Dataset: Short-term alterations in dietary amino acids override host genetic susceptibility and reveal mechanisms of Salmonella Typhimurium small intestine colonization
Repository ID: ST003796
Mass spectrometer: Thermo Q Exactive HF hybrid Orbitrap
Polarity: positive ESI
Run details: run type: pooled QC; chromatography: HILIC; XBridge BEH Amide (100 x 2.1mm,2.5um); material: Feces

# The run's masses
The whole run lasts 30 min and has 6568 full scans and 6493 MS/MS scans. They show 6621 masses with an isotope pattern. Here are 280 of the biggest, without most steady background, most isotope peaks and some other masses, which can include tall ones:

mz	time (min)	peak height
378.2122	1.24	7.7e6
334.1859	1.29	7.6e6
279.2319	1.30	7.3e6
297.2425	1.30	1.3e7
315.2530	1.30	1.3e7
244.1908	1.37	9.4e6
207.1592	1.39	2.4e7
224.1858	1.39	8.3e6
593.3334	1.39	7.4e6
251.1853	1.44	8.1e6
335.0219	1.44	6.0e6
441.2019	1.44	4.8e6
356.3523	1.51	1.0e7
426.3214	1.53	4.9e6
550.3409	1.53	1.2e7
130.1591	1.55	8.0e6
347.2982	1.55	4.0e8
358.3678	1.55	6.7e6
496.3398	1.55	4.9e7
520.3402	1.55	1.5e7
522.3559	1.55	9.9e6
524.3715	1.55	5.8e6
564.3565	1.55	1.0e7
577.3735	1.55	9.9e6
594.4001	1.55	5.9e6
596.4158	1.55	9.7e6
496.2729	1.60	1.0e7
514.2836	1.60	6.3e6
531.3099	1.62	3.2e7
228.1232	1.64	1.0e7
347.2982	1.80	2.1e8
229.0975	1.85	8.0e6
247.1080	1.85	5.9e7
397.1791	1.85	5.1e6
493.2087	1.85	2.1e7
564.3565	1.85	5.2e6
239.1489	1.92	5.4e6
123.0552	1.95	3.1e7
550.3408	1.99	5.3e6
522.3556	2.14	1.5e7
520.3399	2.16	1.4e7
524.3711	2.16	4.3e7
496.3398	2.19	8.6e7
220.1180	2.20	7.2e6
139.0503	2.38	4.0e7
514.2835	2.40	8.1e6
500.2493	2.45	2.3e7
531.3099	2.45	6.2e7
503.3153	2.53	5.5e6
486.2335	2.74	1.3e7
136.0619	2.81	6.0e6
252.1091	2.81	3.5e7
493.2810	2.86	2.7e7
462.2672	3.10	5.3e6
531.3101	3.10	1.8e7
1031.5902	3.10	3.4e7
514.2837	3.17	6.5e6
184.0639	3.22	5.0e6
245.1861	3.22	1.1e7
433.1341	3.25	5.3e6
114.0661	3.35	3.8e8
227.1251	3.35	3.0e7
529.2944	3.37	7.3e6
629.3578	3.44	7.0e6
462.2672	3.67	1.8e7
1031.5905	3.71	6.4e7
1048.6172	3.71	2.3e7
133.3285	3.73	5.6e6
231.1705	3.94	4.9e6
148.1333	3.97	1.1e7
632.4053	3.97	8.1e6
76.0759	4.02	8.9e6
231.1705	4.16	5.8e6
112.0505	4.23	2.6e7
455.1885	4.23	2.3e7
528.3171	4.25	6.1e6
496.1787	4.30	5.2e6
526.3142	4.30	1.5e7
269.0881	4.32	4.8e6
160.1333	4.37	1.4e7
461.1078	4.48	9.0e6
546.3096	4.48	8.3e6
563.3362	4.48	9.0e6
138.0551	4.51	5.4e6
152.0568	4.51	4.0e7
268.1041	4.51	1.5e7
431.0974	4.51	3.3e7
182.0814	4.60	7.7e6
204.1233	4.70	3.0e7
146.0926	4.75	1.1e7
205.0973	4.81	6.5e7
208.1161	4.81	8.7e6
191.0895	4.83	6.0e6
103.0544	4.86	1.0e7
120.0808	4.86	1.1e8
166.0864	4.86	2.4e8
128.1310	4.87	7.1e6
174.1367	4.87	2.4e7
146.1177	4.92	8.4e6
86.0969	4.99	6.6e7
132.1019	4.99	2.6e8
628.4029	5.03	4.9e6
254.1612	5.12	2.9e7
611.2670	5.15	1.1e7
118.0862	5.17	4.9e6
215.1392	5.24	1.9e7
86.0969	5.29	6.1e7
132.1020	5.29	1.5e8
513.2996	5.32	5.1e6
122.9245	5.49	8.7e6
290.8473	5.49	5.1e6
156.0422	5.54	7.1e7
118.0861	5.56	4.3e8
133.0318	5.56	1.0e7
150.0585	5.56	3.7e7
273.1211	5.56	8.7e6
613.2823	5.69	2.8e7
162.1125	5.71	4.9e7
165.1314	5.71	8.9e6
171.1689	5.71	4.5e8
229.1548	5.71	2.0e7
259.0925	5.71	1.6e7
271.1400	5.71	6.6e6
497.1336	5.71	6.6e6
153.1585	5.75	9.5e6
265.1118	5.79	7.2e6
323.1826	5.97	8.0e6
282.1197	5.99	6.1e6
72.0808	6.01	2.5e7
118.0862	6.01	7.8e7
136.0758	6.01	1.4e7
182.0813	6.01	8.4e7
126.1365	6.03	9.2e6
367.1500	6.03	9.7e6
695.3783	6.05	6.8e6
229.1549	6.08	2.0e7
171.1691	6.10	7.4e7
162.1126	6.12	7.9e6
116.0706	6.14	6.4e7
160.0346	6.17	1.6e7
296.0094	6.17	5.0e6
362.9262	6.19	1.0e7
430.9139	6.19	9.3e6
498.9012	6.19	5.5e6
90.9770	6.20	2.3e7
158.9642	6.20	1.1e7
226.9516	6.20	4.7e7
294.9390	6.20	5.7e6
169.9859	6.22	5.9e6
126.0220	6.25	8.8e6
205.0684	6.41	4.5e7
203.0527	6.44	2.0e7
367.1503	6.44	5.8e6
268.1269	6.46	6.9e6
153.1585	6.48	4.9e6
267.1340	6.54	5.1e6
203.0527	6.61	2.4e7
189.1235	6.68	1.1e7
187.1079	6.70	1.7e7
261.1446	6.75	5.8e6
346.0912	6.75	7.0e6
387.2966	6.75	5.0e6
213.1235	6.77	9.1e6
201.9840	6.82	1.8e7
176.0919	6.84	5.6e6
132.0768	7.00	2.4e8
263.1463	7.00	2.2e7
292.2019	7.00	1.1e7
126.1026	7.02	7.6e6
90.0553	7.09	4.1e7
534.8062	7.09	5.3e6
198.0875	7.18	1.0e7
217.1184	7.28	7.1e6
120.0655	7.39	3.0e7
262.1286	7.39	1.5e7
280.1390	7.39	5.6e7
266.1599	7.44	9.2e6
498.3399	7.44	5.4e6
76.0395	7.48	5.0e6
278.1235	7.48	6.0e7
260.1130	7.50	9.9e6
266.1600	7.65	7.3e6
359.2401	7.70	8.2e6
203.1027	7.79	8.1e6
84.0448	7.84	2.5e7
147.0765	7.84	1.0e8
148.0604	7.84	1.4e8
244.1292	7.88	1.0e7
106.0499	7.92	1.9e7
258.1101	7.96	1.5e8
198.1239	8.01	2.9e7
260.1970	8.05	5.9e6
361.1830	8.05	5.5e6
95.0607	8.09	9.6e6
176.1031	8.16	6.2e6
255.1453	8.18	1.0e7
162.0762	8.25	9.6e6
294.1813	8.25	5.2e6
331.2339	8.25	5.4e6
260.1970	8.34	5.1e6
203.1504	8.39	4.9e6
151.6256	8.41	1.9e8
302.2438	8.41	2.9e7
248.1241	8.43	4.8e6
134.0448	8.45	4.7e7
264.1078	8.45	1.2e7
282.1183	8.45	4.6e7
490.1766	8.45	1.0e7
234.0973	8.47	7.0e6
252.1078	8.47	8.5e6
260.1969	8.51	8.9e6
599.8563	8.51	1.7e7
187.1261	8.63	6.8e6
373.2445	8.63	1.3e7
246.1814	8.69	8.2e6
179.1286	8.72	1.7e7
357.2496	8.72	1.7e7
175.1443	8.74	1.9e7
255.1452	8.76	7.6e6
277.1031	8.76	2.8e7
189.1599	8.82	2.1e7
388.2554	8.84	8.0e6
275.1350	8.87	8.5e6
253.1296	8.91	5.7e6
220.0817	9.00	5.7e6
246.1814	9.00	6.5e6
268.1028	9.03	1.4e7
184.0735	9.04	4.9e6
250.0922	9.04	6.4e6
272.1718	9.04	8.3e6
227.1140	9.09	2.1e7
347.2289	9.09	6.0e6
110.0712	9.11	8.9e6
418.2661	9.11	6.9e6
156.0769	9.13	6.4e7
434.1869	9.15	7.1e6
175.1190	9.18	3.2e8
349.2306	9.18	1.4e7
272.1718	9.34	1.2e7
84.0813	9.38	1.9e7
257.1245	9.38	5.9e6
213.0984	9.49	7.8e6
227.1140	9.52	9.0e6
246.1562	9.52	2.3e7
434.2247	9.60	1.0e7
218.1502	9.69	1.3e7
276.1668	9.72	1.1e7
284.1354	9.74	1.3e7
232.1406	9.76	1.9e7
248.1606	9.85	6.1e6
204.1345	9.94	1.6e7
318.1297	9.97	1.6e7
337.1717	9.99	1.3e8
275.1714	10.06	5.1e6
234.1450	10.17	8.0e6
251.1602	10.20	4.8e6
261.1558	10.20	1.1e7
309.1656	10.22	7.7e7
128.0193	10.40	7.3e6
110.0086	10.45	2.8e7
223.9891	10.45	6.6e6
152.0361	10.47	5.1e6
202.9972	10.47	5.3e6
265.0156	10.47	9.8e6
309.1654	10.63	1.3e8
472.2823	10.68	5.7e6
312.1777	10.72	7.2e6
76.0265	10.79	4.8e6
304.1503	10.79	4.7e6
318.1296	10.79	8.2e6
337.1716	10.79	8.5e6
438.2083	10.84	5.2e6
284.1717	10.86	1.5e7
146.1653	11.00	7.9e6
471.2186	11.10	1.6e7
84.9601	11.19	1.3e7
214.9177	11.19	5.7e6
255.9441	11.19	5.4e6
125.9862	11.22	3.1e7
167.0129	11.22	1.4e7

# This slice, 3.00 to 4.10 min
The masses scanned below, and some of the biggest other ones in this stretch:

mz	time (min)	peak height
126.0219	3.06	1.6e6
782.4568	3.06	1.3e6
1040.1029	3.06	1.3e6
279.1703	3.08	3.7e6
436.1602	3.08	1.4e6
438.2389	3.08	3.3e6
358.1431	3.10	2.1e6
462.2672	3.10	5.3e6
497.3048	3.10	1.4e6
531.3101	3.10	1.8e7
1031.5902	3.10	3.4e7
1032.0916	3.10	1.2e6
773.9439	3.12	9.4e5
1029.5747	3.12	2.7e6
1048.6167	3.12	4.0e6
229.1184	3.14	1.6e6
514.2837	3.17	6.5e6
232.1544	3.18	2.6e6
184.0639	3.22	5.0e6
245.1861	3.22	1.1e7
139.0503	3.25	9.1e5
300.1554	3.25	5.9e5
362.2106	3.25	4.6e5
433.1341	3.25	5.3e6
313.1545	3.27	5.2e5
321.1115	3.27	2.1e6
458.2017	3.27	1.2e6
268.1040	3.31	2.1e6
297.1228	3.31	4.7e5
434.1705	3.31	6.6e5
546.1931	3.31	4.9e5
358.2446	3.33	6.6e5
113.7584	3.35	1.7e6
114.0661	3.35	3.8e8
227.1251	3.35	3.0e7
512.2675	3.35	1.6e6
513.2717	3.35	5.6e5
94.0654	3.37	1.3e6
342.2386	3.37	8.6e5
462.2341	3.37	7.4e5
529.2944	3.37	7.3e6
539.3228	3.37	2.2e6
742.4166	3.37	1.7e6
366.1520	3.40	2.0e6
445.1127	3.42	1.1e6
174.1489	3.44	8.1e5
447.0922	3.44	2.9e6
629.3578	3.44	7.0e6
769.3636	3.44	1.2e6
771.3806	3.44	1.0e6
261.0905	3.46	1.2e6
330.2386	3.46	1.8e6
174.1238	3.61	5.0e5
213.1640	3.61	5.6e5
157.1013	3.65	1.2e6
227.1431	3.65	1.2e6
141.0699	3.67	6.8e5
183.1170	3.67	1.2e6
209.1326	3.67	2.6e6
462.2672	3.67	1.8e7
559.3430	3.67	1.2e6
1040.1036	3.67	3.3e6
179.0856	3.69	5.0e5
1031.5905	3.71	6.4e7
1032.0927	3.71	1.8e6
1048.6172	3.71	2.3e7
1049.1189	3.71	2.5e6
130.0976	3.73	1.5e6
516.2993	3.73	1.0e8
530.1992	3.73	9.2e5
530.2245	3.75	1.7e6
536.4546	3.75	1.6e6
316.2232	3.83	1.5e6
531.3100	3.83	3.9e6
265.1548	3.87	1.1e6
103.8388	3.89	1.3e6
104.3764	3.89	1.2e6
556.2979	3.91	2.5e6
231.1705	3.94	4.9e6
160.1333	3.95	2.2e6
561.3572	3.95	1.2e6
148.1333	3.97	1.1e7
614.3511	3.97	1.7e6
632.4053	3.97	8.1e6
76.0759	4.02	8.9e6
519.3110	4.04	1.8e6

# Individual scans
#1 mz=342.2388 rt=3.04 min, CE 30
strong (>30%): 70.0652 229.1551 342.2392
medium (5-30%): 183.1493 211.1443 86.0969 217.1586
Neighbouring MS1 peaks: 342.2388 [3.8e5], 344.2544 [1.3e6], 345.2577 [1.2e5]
Putatively diprotin A (C17H31N3O4, [M+H]+): CCC(C)C(N)C(=O)N1CCCC1C(=O)NC(C(=O)O)C(C)CC A positional isomer or stereoisomer could give the same spectrum.
Annotated peaks:
70.0652 = C4H8N+
86.0969 = C5H12N+
183.1493 = C10H19N2O+
211.1443 = C11H19N2O2+
229.1551 = C11H21N2O3+
342.2392 = C17H32N3O4+ precursor

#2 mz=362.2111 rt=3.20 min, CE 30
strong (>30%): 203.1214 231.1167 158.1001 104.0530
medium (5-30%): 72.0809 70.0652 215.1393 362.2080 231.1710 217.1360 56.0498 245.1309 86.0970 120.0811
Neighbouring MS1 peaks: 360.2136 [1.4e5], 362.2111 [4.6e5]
Likely formula C16H31N3O4S ([M+H]+, ion C16H32N3O4S+). (p = 0.98).
Annotated peaks:
56.0498 = C3H6N+
70.0652 = C4H8N+
72.0809 = C4H10N+
86.0970 = C5H12N+
104.0530 = C4H10NS+
120.0811 = C8H10N+
158.1001 = C8H16NS+
203.1214 = C9H19N2OS+
215.1393 = C10H19N2O3+
231.1167 = C10H19N2O2S+
231.1710 = C11H23N2O3+
362.2080 = C16H32N3O4S+ precursor

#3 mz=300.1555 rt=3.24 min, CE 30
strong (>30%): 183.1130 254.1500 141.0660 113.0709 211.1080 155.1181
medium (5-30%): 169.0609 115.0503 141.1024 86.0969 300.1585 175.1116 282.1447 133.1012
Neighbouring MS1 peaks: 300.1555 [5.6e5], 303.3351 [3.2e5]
Ion formula probably C13H22N3O5+. The call may need more than this one scan. (p = 0.81).
Annotated peaks:
86.0969 = C5H12N+
113.0709 = C5H9N2O+
115.0503 = C4H7N2O2+
133.1012 = C10H13+
141.0660 = C6H9N2O2+
141.1024 = C7H13N2O+
155.1181 = C8H15N2O+
169.0609 = C7H9N2O3+
175.1116 = C12H15O+
183.1130 = C9H15N2O2+
211.1080 = C10H15N2O3+
254.1500 = C12H20N3O3+
282.1447 = C13H20N3O4+
300.1585 = C13H22N3O5+ precursor

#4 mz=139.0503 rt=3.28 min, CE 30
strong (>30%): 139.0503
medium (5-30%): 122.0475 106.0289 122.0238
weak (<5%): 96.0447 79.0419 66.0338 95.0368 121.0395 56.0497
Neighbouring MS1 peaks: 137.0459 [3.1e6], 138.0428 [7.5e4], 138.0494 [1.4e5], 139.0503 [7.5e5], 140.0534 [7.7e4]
[M+H]+ of C6H6N2O2; best candidate, uncertain: Nicotinamide N-oxide, NC(=O)c1ccc[n+]([O-])c1. (p = 0.70).
Annotated peaks:
56.0497 = C3H6N+
66.0338 = C4H4N+
79.0419 = C5H5N+•
95.0368 = C5H5NO+•
96.0447 = C5H6NO+
121.0395 = C6H5N2O+
122.0238 = C6H4NO2+
122.0475 = C6H6N2O+•
139.0503 = C6H7N2O2+ precursor
Candidates for C6H6N2O2 [M+H]+, with the chance of each:
Nicotinamide N-oxide, NC(=O)c1ccc[n+]([O-])c1, p=70%
1-oxidopyridin-1-ium-4-carboxamide, NC(=O)c1cc[n+]([O-])cc1, p=10%
oxazepine-7-carboxamide, NC(=O)C1=CC=CC=NO1, p=6%
not listed, p=14%

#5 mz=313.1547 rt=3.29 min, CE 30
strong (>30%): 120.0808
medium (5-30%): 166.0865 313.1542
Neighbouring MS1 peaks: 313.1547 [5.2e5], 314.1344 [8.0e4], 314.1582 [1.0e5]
Likely Phe-Phe, NC(Cc1ccccc1)C(=O)NC(Cc1ccccc1)C(=O)O or a close isomer (C18H20N2O3, [M+H]+). (p = 0.87).
Annotated peaks:
120.0808 = C8H10N+
166.0865 = C9H12NO2+
313.1542 = C18H21N2O3+ precursor

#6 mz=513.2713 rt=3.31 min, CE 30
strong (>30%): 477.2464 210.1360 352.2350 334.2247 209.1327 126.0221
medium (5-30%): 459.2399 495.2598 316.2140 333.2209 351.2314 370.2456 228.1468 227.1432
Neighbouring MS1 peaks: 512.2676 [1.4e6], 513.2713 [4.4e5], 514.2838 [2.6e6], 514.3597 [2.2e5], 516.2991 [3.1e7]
The ion is C26H42NO7S+. The selected precursor is its M+1 isotope peak.

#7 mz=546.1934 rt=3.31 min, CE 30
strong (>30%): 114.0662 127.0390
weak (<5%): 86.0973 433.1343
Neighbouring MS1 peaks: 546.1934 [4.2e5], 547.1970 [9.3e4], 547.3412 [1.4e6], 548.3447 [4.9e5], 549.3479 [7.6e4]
Low-mass fragments fit 127.0390 C6H7O3+, 114.0662 C4H8N3O+. Candidate ion formulas, none certain: C22H32N3O13+, score 0.31.

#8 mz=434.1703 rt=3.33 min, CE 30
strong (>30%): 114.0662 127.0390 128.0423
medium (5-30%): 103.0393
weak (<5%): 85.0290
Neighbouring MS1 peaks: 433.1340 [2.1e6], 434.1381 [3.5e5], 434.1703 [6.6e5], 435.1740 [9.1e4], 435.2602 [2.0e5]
Low-mass fragments fit 127.0390 C6H7O3+, 114.0662 C4H8N3O+, 103.0393 C4H7O3+.

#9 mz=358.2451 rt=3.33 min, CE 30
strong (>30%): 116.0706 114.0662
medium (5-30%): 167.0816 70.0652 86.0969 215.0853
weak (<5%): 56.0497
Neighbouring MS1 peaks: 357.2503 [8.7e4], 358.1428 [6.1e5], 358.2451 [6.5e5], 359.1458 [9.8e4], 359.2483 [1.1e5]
Candidate ion formulas, none certain: C16H32N5O4+, score 0.86. Top candidate: [M+H]+ of C16H31N5O4. Assuming C16H32N5O4+: assigned product ions: 167.0816 C8H11N2O2+, 116.0706 C5H10NO2+, 114.0662 C4H8N3O+, 86.0969 C5H12N+, 70.0652 C4H8N+, 56.0497 C3H6N+. The spectrum may be mixed.

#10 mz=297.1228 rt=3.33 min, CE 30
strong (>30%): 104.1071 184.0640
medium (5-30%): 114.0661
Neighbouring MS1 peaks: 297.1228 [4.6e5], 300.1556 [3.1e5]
Low-mass fragments fit 114.0661 C4H8N3O+, 104.1071 C5H14NO+. Commonly read as 104.1071 (choline), though other structures fit. Candidate ion formulas, none certain: C12H18ClN6O+, score 0.36.

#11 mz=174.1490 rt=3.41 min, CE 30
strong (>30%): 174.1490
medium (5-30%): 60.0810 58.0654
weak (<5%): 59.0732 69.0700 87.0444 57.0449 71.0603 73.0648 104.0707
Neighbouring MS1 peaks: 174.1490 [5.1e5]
Likely formula C9H19NO2 ([M+H]+, ion C9H20NO2+). (p = 0.71). Class: Carboxylic acids and derivatives.
Annotated peaks:
58.0654 = C3H8N+
60.0810 = C3H10N+
69.0700 = C5H9+
73.0648 = C4H9O+
87.0444 = C4H7O2+
104.0707 = C4H10NO2+
174.1490 = C9H20NO2+ precursor
Candidates for C9H19NO2 [M+H]+, with the chance of each:
3-methyl-2-(trimethylammonio)pentanoate, CCC(C)C(C(=O)[O-])[N+](C)(C)C, p=17%
[(1S)-1-carboxy-3-methylbutyl]-trimethylazanium, CC(C)CC(C(=O)[O-])[N+](C)(C)C, p=11%
not listed, p=72%

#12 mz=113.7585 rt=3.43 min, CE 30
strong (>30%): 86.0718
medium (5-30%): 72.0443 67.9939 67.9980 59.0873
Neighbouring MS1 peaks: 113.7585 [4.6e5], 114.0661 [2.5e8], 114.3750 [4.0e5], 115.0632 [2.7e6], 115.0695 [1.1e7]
No confident match or formula. The spectrum may be mixed.

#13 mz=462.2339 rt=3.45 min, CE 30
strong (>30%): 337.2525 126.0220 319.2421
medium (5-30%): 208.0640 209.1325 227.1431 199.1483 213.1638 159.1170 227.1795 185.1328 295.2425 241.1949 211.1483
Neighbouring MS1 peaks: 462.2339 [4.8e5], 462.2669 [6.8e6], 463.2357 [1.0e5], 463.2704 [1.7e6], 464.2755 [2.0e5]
Low-mass fragments fit 159.1170 C12H15+. The spectrum may be mixed.

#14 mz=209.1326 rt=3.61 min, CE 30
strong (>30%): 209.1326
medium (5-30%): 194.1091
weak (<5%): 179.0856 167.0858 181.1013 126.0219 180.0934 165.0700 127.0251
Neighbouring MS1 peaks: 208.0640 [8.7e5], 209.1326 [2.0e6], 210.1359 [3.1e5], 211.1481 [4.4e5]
The ion is C16H17+. (p = 0.99).
Annotated peaks:
165.0700 = C13H9+
167.0858 = C13H11+
179.0856 = C14H11+
180.0934 = C14H12+•
181.1013 = C14H13+
194.1091 = C15H14+•
209.1326 = C16H17+ precursor

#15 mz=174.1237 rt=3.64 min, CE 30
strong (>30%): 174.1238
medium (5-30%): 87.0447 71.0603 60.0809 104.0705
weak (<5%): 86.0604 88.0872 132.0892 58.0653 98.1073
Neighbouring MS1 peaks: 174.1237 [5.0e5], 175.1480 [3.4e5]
Likely formula C7H15N3O2 ([M+H]+, ion C7H16N3O2+). (p = 0.89).
Annotated peaks:
58.0653 = C3H8N+
60.0809 = C3H10N+
71.0603 = C3H7N2+
86.0604 = C4H8NO+
87.0447 = C4H7O2+
88.0872 = C3H10N3+
104.0705 = C4H10NO2+
174.1238 = C7H16N3O2+ precursor
Candidates for C7H15N3O2 [M+H]+, with the chance of each:
4-[[amino(dimethylamino)methylidene]amino]butanoic acid, CN(C)C(N)=NCCCC(=O)O, p=13%
not listed, p=87%

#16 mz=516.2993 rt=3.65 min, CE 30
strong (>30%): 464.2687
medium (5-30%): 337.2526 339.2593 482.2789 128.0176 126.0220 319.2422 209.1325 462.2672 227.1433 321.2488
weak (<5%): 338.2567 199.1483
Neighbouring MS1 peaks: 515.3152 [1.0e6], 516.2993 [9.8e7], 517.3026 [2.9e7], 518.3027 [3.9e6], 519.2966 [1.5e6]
Taurocholic acid, CC(CCC(=O)NCCS(=O)(=O)O)C1CCC2C3C(O)CC4CC(O)CCC4(C)C3CC(O)C12C or a close isomer (C26H45NO7S, [M+H]+). (p = 0.91). Class: Steroids and steroid derivatives.
Annotated peaks:
126.0220 = C2H8NO3S+
199.1483 = C15H19+
209.1325 = C16H17+
227.1433 = C16H19O+
319.2422 = C24H31+
337.2526 = C24H33O+
462.2672 = C26H40NO4S+
464.2687 = C22H42NO7S+
Candidates for C26H45NO7S [M+H]+, with the chance of each:
Taurocholic acid, CC(CCC(=O)NCCS(=O)(=O)O)C1CCC2C3C(O)CC4CC(O)CCC4(C)C3CC(O)C12C, p=22%
CC(CCC(=O)NCCS(=O)(=O)O)C1CCC2C3(O)CCC4CC(O)CCC4(C)C3CC(O)C12C, p=12%
CC(CCC(=O)NCCS(=O)(=O)O)C1C(O)CC2C3C(O)CC4CC(O)CCC4(C)C3CCC21C, p=3%
not listed, p=63%

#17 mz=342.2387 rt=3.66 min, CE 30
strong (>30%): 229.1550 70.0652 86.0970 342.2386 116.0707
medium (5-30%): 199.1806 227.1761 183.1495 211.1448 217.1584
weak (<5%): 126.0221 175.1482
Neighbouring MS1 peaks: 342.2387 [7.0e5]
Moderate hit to diprotin A, C(NC(=O)C1CCCN1C(=O)C(N)C(C)CC)(C(=O)O)C(C)CC; C17H31N3O4 as [M+H]+. The formula is firmer than the structure.
Annotated peaks:
70.0652 = C4H8N+
86.0970 = C5H12N+
183.1495 = C10H19N2O+
211.1448 = C11H19N2O2+
229.1550 = C11H21N2O3+
342.2386 = C17H32N3O4+ precursor

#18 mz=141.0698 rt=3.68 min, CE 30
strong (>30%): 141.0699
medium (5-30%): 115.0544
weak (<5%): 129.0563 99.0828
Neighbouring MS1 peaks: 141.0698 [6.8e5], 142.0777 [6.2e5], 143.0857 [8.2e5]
The ion is C11H9+. (p = 0.90).
Annotated peaks:
115.0544 = C9H7+
141.0699 = C11H9+ precursor

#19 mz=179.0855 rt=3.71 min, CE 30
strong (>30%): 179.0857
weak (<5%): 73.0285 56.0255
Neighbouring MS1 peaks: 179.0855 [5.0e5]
Comes out with scan 14, whose fragments include this mass, so it may be a piece broken off in the ion source. From this scan alone: The ion is C14H11+. Possibly formed in the source.

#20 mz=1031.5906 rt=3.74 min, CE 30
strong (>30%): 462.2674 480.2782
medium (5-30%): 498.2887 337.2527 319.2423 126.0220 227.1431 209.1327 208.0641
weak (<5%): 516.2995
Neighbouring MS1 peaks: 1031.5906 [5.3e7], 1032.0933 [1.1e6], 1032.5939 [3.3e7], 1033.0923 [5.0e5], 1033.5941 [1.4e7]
The ion is C52H91N2O14S2+. (p = 1.00).
Annotated peaks:
126.0220 = C2H8NO3S+
208.0641 = C7H14NO4S+
227.1431 = C16H19O+
462.2674 = C26H40NO4S+
480.2782 = C26H42NO5S+
498.2887 = C26H44NO6S+
516.2995 = C26H46NO7S+

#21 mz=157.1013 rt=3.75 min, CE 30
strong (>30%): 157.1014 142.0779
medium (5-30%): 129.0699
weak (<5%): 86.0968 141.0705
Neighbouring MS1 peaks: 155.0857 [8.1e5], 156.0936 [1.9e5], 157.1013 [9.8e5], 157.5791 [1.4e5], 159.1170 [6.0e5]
The ion is C12H13+. (p = 1.00).
Annotated peaks:
129.0699 = C10H9+
141.0705 = C11H9+
142.0779 = C11H10+•
157.1014 = C12H13+ precursor

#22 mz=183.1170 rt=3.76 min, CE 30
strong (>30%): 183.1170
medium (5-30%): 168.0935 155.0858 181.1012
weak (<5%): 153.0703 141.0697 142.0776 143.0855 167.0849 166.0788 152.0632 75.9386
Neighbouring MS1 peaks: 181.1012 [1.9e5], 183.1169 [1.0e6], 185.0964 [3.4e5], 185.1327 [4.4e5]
The ion is C14H15+. (p = 1.00).
Annotated peaks:
141.0697 = C11H9+
142.0776 = C11H10+•
143.0855 = C11H11+
153.0703 = C12H9+
155.0858 = C12H11+
167.0849 = C13H11+
168.0935 = C13H12+•
183.1170 = C14H15+ precursor

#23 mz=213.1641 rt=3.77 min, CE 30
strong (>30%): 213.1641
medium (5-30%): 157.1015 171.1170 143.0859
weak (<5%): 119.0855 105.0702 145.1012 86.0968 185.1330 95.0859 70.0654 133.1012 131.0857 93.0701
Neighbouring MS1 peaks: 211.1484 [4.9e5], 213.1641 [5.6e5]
Neutral losses: C2H4 to 185.1330, C3H6 to 171.1170, C4H8 to 157.1015, C5H8 to 145.1012. Low-mass fragments fit 171.1170 C13H15+, 157.1015 C12H13+, 145.1012 C11H13+, 143.0859 C11H11+, 133.1012 C10H13+, 131.0857 C10H11+, 119.0855 C9H11+, 105.0702 C8H9+, 95.0859 C7H11+, 93.0701 C7H9+.

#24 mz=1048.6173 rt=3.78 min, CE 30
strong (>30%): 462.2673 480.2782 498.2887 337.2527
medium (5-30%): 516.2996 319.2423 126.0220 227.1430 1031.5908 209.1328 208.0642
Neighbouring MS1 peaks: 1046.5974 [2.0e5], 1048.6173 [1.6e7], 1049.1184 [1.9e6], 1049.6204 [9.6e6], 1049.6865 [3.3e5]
Appears at about the same time as scan 16, and together they fit one molecule, C26H45NO7S, as [M+H]+ there and [2M+NH4]+ here. The ion is then C52H94N3O14S2+.
Annotated peaks:
126.0220 = C2H8NO3S+
208.0642 = C7H14NO4S+
227.1430 = C16H19O+
480.2782 = C26H42NO5S+
498.2887 = C26H44NO6S+
516.2996 = C26H46NO7S+
1031.5908 = C52H91N2O14S2+

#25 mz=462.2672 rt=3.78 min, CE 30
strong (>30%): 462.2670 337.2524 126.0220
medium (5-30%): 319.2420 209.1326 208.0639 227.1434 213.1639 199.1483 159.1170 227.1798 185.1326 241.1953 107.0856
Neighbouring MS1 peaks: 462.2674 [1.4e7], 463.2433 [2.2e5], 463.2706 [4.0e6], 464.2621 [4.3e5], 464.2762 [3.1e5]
Comes out with scan 20, which has this ion among its fragments, so it may be a piece broken off in the ion source. Without that clue: Ion formula probably C26H40NO4S+. Possibly formed in the source. (p = 0.64).
Annotated peaks:
107.0856 = C8H11+
126.0220 = C2H8NO3S+
159.1170 = C12H15+
185.1326 = C14H17+
199.1483 = C15H19+
208.0639 = C7H14NO4S+
209.1326 = C16H17+
213.1639 = C16H21+
227.1434 = C16H19O+
227.1798 = C17H23+
241.1953 = C18H25+
319.2420 = C24H31+
337.2524 = C24H33O+
462.2670 = C26H40NO4S+ precursor

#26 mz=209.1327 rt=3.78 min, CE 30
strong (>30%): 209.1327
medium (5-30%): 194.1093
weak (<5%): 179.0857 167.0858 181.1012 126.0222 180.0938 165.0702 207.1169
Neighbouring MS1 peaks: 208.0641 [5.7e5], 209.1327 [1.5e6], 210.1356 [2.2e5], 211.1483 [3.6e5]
The ion is C16H17+. (p = 0.99).
Annotated peaks:
165.0702 = C13H9+
167.0858 = C13H11+
179.0857 = C14H11+
180.0938 = C14H12+•
181.1012 = C14H13+
194.1093 = C15H14+•
209.1327 = C16H17+ precursor

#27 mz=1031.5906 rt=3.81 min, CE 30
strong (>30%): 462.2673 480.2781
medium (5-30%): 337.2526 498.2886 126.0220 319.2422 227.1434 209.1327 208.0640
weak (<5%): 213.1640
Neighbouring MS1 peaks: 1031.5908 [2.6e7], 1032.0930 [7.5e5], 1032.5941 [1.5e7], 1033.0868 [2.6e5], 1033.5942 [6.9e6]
The ion is C52H91N2O14S2+. (p = 1.00).
Annotated peaks:
126.0220 = C2H8NO3S+
208.0640 = C7H14NO4S+
213.1640 = C16H21+
227.1434 = C16H19O+
462.2673 = C26H40NO4S+
480.2781 = C26H42NO5S+
498.2886 = C26H44NO6S+

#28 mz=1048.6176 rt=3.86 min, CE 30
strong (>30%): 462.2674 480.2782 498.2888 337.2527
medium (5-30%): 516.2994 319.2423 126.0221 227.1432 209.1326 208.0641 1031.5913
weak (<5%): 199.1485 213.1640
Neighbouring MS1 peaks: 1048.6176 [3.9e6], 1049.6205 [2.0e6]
This mass peaks at the same time as that of scan 16, and together they fit one molecule, C26H45NO7S, as [M+H]+ there and [2M+NH4]+ here. So this ion is probably C52H94N3O14S2+.
Annotated peaks:
126.0221 = C2H8NO3S+
199.1485 = C15H19+
208.0641 = C7H14NO4S+
213.1640 = C16H21+
227.1432 = C16H19O+
480.2782 = C26H42NO5S+
498.2888 = C26H44NO6S+
516.2994 = C26H46NO7S+
1031.5913 = C52H91N2O14S2+

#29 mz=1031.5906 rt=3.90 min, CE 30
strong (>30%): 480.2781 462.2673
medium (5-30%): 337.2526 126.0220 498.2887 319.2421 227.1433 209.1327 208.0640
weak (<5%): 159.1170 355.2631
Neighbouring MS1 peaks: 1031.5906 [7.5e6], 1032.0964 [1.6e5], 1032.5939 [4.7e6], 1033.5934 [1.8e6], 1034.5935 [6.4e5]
The ion is C52H91N2O14S2+. (p = 1.00).
Annotated peaks:
126.0220 = C2H8NO3S+
159.1170 = C12H15+
208.0640 = C7H14NO4S+
227.1433 = C16H19O+
355.2631 = C24H35O2+
462.2673 = C26H40NO4S+
480.2781 = C26H42NO5S+
498.2887 = C26H44NO6S+

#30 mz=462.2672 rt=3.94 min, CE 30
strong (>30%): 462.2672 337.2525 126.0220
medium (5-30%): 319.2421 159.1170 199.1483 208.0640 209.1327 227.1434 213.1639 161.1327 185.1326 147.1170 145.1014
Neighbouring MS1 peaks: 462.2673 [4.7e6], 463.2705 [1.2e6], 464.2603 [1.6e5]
This mass peaks at the same time as that of scan 20, whose fragments include this mass, so it may be a piece broken off in the ion source. From this scan alone: Ion formula probably C26H40NO4S+. Possibly formed in the source. (p = 0.64).
Annotated peaks:
126.0220 = C2H8NO3S+
145.1014 = C11H13+
147.1170 = C11H15+
159.1170 = C12H15+
161.1327 = C12H17+
185.1326 = C14H17+
199.1483 = C15H19+
208.0640 = C7H14NO4S+
209.1327 = C16H17+
213.1639 = C16H21+
227.1434 = C16H19O+
319.2421 = C24H31+
337.2525 = C24H33O+
462.2672 = C26H40NO4S+ precursor

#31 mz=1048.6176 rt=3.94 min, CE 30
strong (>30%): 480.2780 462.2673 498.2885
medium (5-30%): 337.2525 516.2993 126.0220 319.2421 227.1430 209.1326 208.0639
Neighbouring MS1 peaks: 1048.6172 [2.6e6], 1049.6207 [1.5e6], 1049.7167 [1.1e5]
This mass peaks at the same time as that of scan 16, and together they fit one molecule, C26H45NO7S, as [M+H]+ there and [2M+NH4]+ here. So this ion is probably C52H94N3O14S2+.
Annotated peaks:
126.0220 = C2H8NO3S+
208.0639 = C7H14NO4S+
227.1430 = C16H19O+
480.2780 = C26H42NO5S+
498.2885 = C26H44NO6S+
516.2993 = C26H46NO7S+

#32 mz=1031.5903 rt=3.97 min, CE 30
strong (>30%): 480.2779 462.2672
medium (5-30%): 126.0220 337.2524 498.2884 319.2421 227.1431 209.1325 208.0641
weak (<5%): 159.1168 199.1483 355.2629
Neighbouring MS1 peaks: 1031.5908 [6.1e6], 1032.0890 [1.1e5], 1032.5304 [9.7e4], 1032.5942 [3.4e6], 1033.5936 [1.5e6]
The ion is C52H91N2O14S2+. (p = 1.00). Class: Steroids and steroid derivatives.
Annotated peaks:
126.0220 = C2H8NO3S+
159.1168 = C12H15+
199.1483 = C15H19+
208.0641 = C7H14NO4S+
227.1431 = C16H19O+
355.2629 = C24H35O2+
462.2672 = C26H40NO4S+
480.2779 = C26H42NO5S+
498.2884 = C26H44NO6S+

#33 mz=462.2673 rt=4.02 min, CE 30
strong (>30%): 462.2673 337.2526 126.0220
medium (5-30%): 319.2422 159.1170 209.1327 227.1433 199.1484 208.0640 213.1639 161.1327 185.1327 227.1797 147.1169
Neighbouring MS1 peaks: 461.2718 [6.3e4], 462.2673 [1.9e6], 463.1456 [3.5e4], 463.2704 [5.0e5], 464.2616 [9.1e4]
This mass peaks at the same time as that of scan 20, which has this ion among its fragments, so it may be a piece formed before the scan. From this scan alone: Ion formula probably C26H40NO4S+. Possibly formed in the source. (p = 0.64).
Annotated peaks:
126.0220 = C2H8NO3S+
147.1169 = C11H15+
159.1170 = C12H15+
161.1327 = C12H17+
185.1327 = C14H17+
199.1484 = C15H19+
208.0640 = C7H14NO4S+
209.1327 = C16H17+
213.1639 = C16H21+
227.1433 = C16H19O+
227.1797 = C17H23+
319.2422 = C24H31+
337.2526 = C24H33O+
462.2673 = C26H40NO4S+ precursor

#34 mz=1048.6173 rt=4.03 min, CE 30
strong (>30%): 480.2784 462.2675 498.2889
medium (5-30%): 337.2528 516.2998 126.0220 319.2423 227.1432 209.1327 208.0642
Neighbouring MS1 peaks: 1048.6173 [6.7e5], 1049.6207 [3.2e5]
This mass peaks at the same time as that of scan 16, and the two masses fit one molecule, C26H45NO7S, as [M+H]+ there and [2M+NH4]+ here. So this ion is probably C52H94N3O14S2+.
Annotated peaks:
126.0220 = C2H8NO3S+
208.0642 = C7H14NO4S+
227.1432 = C16H19O+
480.2784 = C26H42NO5S+
498.2889 = C26H44NO6S+
516.2998 = C26H46NO7S+

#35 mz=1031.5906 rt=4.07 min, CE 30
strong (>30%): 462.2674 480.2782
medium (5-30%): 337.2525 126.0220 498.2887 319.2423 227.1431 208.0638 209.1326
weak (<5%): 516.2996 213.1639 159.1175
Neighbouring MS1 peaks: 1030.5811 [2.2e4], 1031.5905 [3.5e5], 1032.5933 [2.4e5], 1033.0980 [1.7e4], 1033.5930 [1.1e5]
The ion is C52H91N2O14S2+. (p = 1.00). Class: Steroids and steroid derivatives.
Annotated peaks:
126.0220 = C2H8NO3S+
159.1175 = C12H15+
208.0638 = C7H14NO4S+
213.1639 = C16H21+
227.1431 = C16H19O+
462.2674 = C26H40NO4S+
480.2782 = C26H42NO5S+
498.2887 = C26H44NO6S+
516.2996 = C26H46NO7S+

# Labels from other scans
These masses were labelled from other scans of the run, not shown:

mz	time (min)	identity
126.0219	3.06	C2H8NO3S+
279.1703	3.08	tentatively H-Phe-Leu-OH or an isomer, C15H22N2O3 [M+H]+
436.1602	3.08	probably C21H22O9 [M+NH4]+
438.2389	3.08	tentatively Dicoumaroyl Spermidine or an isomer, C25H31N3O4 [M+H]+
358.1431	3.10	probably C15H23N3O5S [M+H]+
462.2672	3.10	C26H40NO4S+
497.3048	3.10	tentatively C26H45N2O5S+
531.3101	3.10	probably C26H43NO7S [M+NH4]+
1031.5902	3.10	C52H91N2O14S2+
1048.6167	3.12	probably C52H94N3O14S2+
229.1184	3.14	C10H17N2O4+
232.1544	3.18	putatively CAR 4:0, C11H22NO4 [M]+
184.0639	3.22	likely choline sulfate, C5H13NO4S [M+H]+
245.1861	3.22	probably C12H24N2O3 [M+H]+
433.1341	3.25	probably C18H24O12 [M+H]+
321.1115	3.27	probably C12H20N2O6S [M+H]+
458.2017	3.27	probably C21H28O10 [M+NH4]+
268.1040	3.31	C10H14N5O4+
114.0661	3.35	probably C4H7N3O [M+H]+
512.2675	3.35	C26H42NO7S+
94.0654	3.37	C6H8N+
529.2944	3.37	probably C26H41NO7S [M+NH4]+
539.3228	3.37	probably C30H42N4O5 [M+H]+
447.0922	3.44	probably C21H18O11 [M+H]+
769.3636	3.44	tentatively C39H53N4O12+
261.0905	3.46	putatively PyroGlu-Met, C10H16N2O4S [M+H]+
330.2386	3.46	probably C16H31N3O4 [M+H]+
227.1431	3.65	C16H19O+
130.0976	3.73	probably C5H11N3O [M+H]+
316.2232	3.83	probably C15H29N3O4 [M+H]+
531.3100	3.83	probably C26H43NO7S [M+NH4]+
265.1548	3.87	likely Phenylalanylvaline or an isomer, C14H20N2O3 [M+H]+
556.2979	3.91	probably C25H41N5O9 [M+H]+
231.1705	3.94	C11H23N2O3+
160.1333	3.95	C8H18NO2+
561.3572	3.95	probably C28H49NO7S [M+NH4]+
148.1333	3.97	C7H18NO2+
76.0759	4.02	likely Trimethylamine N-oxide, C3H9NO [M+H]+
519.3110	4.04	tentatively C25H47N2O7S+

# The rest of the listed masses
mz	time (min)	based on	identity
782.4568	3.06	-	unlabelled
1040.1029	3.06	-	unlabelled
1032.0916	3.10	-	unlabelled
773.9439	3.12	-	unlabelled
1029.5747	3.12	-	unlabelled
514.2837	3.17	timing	probably [M+H]+ of the molecule that gives 531.3101 (C26H43NO7S)
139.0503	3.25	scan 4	tentatively Nicotinamide N-oxide, C6H6N2O2 [M+H]+
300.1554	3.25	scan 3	tentatively C13H22N3O5+
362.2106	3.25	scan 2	probably C16H31N3O4S [M+H]+
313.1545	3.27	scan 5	likely Phe-Phe or an isomer, C18H20N2O3 [M+H]+
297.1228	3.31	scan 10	unlabelled
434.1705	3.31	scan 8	unlabelled
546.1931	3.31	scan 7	unlabelled
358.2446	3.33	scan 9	unlabelled
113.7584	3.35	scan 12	unlabelled
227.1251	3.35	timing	probably [2M+H]+ of the molecule that gives 114.0661 (C4H7N3O)
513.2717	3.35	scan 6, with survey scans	probably an isotope peak of 512.2675
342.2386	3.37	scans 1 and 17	putatively diprotin A or an isomer, C17H31N3O4 [M+H]+
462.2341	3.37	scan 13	unlabelled
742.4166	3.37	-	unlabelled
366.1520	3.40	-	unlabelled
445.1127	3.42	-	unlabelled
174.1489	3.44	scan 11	probably C9H19NO2 [M+H]+
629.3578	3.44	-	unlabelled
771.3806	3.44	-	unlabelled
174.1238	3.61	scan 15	probably C7H15N3O2 [M+H]+
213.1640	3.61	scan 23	unlabelled
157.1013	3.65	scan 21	C12H13+
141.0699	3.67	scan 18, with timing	C11H9+, probably an in-source fragment of the molecule that gives 183.1170 (C14H15+)
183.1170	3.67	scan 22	C14H15+
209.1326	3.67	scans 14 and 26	C16H17+
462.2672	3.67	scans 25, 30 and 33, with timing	C26H40NO4S+, probably an in-source fragment of the molecule that gives 1031.5905 (C52H91N2O14S2+)
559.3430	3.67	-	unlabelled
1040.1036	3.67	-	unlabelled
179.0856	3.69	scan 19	probably C14H11+
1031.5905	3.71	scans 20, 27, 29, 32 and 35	C52H91N2O14S2+
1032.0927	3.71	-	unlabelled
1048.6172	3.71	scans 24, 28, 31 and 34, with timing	probably [2M+NH4]+ of the molecule that gives 516.2993 (Taurocholic acid or an isomer)
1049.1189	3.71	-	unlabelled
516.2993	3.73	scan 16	Taurocholic acid or an isomer, C26H45NO7S [M+H]+
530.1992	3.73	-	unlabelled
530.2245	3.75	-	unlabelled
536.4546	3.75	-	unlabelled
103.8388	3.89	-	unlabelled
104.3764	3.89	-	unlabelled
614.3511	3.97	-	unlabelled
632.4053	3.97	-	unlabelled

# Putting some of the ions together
- At 3.10 min, 2 masses probably come from one molecule, C26H43NO7S: 531.3101 [M+NH4]+ and 514.2837 [M+H]+.
- At 3.35 min, 2 masses probably come from one molecule, C4H7N3O: 114.0661 [M+H]+ and 227.1251 [2M+H]+.
- At 3.73 min, 2 masses probably come from one molecule, Taurocholic acid or an isomer (C26H45NO7S): 516.2993 [M+H]+ and 1048.6172 [2M+NH4]+.